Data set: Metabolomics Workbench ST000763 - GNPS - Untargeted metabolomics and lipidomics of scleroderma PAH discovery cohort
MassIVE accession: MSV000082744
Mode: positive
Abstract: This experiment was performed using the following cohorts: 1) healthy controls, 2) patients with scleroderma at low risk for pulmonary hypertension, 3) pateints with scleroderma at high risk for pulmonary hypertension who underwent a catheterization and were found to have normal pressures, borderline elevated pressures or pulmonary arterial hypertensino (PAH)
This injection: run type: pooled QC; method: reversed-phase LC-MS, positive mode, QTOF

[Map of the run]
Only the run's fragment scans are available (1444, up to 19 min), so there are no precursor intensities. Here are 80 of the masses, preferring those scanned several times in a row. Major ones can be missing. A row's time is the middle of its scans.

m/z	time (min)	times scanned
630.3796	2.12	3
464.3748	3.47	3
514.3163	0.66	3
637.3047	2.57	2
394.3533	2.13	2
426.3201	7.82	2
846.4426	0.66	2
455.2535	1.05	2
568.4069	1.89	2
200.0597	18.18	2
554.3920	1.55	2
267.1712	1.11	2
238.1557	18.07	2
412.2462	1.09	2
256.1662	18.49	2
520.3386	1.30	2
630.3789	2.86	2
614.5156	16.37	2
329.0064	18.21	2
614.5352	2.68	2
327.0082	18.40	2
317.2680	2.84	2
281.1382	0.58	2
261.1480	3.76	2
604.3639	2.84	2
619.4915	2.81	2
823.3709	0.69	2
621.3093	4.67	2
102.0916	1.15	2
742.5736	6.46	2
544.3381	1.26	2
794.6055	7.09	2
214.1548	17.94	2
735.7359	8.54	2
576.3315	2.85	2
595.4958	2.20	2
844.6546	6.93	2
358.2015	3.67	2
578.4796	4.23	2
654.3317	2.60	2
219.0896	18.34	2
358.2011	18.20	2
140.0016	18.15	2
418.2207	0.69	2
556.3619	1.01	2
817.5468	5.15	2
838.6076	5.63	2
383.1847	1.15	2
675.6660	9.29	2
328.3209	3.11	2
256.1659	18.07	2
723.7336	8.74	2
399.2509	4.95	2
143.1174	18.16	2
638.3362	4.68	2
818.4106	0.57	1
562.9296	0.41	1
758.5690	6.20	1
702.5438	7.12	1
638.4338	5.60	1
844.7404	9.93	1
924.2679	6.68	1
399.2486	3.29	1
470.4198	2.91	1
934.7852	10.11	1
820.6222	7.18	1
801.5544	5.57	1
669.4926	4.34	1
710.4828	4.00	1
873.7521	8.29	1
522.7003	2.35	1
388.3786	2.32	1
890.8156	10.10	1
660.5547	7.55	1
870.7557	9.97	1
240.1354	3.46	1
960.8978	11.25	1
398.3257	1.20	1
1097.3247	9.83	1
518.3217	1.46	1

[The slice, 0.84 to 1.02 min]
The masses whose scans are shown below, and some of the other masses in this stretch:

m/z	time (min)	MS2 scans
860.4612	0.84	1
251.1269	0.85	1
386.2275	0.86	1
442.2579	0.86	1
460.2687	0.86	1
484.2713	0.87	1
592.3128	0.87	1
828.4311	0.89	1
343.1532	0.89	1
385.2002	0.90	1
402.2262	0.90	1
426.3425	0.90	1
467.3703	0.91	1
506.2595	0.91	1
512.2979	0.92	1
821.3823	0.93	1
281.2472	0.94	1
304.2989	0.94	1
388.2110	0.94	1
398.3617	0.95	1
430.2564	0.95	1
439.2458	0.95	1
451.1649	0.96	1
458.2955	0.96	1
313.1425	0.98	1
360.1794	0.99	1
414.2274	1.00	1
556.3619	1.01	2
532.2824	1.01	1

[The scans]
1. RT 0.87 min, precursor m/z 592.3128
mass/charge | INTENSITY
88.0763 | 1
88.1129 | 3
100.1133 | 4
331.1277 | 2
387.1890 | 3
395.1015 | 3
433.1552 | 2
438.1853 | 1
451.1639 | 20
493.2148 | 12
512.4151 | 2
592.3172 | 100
By mass alone: 100.1133 C6H14N+, 88.1129 C5H14N+.

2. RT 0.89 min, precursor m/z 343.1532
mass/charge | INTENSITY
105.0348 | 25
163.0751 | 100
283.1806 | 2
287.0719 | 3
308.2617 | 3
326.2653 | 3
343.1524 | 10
Ion formula probably C20H23O5+. Another ion of the same compound would help confirm this. Estimated probability 0.85.
Fragment ions:
343.1524 C20H23O5+ precursor
163.0751 C10H11O2+ (C10H12O3 lost)
105.0348 C7H5O+

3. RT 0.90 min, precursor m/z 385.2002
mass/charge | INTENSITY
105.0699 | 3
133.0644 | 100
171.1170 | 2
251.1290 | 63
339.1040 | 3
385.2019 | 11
Ion C23H29O5+, likely [M+H]+ of C23H28O5; structure open. Estimated probability 0.86.
Fragment ions:
385.2019 C23H29O5+ precursor
251.1290 C14H19O4+ (C9H10O lost)
133.0644 C9H9O+

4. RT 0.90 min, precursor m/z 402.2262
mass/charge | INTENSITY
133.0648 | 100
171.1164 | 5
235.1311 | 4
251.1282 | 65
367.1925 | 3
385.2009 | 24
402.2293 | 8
Appears at about the same time as scan 3, and the two masses fit one molecule, C23H28O5, as [M+H]+ there and [M+NH4]+ here. So this ion is probably C23H32NO5+.
Fragment ions:
402.2293 C23H32NO5+ precursor
385.2009 C23H29O5+ (NH3 lost)
251.1282 C14H19O4+ (C9H13NO lost)
171.1164 C13H15+
133.0648 C9H9O+

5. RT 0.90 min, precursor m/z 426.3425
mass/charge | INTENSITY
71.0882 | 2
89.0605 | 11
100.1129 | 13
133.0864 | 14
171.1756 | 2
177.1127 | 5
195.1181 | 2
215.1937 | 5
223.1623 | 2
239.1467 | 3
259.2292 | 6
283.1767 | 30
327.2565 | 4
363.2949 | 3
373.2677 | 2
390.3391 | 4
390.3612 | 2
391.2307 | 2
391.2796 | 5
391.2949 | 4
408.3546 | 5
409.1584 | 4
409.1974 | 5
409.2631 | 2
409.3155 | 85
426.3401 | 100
Ion C21H48NO7+, likely [M+NH4]+ of C21H44O7; structure open. Estimated probability 0.76. Class: Organooxygen compounds. This scan alone may not settle the call.
Fragment ions:
426.3401 C21H48NO7+ precursor
409.3155 C21H45O7+ (NH3 lost)
283.1767 C12H27O7+ (C9H21N lost)
177.1127 C8H17O4+
133.0864 C6H13O3+
89.0605 C4H9O2+
Candidates for C21H44O7 [M+NH4]+, with the chance of each:
CCCCCCCCCOCCOCCOCCOCCOCCOCCO, p=42%
not listed, p=58%

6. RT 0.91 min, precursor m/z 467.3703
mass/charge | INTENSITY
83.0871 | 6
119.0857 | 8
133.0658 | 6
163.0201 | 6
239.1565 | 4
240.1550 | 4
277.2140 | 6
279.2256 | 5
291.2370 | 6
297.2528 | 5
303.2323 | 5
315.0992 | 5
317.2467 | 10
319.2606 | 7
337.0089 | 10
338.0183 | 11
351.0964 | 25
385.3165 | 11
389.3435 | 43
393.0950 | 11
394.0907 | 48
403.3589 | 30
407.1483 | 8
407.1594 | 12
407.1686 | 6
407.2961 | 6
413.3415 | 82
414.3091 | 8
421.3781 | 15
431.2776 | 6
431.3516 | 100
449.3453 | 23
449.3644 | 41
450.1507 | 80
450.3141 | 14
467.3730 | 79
Ion formula probably C28H51O5+. This scan alone may not settle the call. Estimated probability 0.75.
Fragment ions:
467.3730 C28H51O5+ precursor
449.3644 C28H49O4+ (H2O lost)
431.3516 C28H47O3+ (2 H2O lost)
413.3415 C28H45O2+ (3 H2O lost)
403.3589 C27H47O2+ (CH2O2 + H2O lost)
389.3435 C26H45O2+ (C2H6O3 lost)
133.0658 C9H9O+
119.0857 C9H11+

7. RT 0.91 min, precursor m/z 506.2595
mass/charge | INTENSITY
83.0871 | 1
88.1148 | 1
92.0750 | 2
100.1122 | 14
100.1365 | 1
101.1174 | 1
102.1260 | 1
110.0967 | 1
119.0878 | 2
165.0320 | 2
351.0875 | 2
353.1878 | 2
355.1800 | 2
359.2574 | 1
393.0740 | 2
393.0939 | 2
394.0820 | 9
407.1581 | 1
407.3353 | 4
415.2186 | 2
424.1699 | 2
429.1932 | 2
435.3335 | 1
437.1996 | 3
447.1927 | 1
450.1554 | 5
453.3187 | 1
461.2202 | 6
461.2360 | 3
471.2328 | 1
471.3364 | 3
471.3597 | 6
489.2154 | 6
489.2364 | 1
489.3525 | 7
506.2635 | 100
Mass differences fit CH3NO to 461.2360. By mass alone: 110.0967 C7H12N+, 100.1122 C6H14N+.

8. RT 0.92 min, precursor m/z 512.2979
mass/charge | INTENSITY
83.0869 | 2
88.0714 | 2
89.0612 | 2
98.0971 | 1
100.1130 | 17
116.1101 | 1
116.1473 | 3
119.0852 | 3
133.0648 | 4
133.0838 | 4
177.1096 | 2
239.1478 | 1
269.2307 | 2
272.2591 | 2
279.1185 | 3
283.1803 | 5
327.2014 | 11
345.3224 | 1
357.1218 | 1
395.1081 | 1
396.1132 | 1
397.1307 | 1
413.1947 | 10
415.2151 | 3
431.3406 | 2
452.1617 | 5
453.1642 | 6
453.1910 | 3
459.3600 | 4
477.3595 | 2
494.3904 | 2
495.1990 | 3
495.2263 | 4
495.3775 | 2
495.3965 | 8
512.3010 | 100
Ion formula probably C23H47NO9P+. The call may need more than this one scan.

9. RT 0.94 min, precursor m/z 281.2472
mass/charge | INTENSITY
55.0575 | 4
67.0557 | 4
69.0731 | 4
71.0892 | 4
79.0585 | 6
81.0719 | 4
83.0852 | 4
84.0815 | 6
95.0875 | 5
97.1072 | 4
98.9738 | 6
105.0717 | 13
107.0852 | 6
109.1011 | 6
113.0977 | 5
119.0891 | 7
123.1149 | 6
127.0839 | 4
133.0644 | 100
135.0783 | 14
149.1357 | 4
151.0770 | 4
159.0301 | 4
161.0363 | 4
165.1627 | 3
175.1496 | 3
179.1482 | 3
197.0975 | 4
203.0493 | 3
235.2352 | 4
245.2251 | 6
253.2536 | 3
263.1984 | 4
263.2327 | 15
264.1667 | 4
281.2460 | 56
Composition C18H33O2+; not identified further. This scan alone may not settle the call.

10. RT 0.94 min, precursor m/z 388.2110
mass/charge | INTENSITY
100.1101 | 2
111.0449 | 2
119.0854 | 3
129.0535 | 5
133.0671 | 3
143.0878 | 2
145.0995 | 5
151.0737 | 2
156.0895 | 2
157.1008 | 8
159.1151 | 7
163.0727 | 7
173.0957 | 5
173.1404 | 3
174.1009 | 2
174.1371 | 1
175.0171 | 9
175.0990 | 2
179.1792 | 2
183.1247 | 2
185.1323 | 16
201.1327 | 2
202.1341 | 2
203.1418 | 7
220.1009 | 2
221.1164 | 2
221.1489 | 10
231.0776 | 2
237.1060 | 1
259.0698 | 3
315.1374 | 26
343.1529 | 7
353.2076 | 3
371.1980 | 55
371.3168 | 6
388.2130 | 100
Mass differences fit C2H7N to 343.1529, C8H13NO5 to 185.1323. By mass alone: 119.0854 C9H11+.

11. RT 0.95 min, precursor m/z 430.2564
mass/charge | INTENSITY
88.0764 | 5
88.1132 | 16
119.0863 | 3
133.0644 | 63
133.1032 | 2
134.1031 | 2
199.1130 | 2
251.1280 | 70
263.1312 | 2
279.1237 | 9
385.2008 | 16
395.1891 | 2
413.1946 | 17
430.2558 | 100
Mass differences fit C2H7N to 385.2008. By mass alone: 88.1132 C5H14N+, 88.0764 C4H10NO+. Candidate ion formulas, none certain: C25H36NO5+ 0.12.

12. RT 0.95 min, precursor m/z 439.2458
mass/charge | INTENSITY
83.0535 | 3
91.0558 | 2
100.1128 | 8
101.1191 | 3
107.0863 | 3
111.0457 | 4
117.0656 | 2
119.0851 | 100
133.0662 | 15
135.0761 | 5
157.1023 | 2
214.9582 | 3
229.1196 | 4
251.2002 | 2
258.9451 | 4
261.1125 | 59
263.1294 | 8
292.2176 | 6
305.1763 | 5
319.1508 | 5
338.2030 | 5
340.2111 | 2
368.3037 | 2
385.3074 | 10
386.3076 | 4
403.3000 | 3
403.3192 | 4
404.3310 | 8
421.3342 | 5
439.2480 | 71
Ion formula probably C27H35O5+. Estimated probability 0.57.
Fragment ions:
439.2480 C27H35O5+ precursor
305.1763 C18H25O4+ (C9H10O lost)
263.1294 C15H19O4+ (C12H16O lost)
261.1125 C15H17O4+ (C12H18O lost)
133.0662 C9H9O+
119.0851 C9H11+

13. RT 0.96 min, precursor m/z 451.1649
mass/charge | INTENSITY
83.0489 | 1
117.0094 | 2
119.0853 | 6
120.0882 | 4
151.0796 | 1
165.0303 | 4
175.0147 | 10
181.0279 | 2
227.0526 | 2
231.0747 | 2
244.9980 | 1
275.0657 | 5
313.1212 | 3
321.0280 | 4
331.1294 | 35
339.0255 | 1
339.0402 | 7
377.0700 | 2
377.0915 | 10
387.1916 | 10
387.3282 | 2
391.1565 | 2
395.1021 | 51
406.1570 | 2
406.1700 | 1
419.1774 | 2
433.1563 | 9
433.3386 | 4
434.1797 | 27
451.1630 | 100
Mass differences fit H2O to 433.1563, C4H8 to 395.1021. By mass alone: 119.0853 C9H11+.

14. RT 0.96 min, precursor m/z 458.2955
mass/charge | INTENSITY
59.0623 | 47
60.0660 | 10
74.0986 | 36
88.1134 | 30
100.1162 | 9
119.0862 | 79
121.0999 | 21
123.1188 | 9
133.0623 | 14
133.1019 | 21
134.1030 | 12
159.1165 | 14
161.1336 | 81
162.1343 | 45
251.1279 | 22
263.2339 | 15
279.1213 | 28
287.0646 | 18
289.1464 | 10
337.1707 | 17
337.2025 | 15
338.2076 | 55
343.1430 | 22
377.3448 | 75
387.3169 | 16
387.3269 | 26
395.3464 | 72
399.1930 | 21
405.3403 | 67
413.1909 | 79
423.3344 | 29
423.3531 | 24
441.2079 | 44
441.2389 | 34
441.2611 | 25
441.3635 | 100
By mass alone: 161.1336 C12H17+, 133.1019 C10H13+, 119.0862 C9H11+, 88.1134 C5H14N+.

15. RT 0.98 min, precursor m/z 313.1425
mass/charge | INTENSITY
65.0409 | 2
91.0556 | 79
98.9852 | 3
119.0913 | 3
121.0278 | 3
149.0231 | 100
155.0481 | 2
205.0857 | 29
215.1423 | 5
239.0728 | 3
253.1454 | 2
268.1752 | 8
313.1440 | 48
[M+H]+ of C19H20O4; probably Benzyl butyl phthalate, CCCCOC(=O)c1ccccc1C(=O)OCc1ccccc1 or a near isomer. Estimated probability 0.81. Class: Benzene and substituted derivatives.
Fragment ions:
313.1440 C19H21O4+ precursor
215.1423 C15H19O+ (C4H2O3 lost)
205.0857 C12H13O3+ (C7H8O lost)
149.0231 C8H5O3+ (C11H16O lost)
91.0556 C7H7+
Candidates for C19H20O4 [M+H]+, with the chance of each:
Benzyl butyl phthalate, CCCCOC(=O)c1ccccc1C(=O)OCc1ccccc1, p=45%
not listed, p=55%

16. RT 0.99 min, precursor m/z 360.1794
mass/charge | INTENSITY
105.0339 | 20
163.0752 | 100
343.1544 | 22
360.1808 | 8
[M+NH4]+ of C20H22O5; a weak lead is Di(propylene glycol) dibenzoate, CC(COCC(C)OC(=O)c1ccccc1)OC(=O)c1ccccc1 or something close to it. Estimated probability 0.58.
Fragment ions:
360.1808 C20H26NO5+ precursor
343.1544 C20H23O5+ (NH3 lost)
163.0752 C10H11O2+ (C10H15NO3 lost)
105.0339 C7H5O+
Candidates for C20H22O5 [M+NH4]+, with the chance of each:
Di(propylene glycol) dibenzoate, CC(COCC(C)OC(=O)c1ccccc1)OC(=O)c1ccccc1, p=40%
3-(3-benzoyloxypropoxy)propyl benzoate, O=C(OCCCOCCCOC(=O)c1ccccc1)c1ccccc1, p=8%
2-(2-benzoyloxypropoxy)propyl benzoate, CC(COC(=O)c1ccccc1)OCC(C)OC(=O)c1ccccc1, p=4%
2-(1-benzoyloxypropan-2-yloxy)propyl benzoate, CC(COC(=O)c1ccccc1)OC(C)COC(=O)c1ccccc1, p=3%
not listed, p=45%

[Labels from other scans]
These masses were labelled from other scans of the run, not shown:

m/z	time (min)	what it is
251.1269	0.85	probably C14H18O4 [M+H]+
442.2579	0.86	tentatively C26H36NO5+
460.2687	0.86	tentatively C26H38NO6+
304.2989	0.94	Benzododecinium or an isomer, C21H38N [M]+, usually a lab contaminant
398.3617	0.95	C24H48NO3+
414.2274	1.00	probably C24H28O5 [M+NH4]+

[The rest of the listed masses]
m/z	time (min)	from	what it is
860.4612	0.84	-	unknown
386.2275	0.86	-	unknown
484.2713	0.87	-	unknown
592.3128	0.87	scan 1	unknown
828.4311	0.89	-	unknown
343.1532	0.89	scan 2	tentatively C20H23O5+
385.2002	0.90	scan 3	probably C23H28O5 [M+H]+
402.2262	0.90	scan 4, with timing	probably [M+NH4]+ of the molecule that gives 385.2002 (C23H28O5)
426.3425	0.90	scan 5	probably C21H44O7 [M+NH4]+
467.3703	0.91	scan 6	tentatively C28H51O5+
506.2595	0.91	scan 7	unknown
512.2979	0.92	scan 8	tentatively C23H47NO9P+
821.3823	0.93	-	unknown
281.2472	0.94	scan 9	probably C18H33O2+
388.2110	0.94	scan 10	unknown
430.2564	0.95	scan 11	unknown
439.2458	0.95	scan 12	tentatively C27H35O5+
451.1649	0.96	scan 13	unknown
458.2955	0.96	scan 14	unknown
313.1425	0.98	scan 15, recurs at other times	likely Benzyl butyl phthalate or an isomer, C19H20O4 [M+H]+, usually a lab contaminant (perhaps background, or a peak's tail)
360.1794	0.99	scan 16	tentatively Di(propylene glycol) dibenzoate or an isomer, C20H22O5 [M+NH4]+, usually a lab contaminant
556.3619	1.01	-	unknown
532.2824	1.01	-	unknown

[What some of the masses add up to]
- At 0.90 min, 2 masses probably come from one molecule, C23H28O5: 385.2002 [M+H]+ and 402.2262 [M+NH4]+.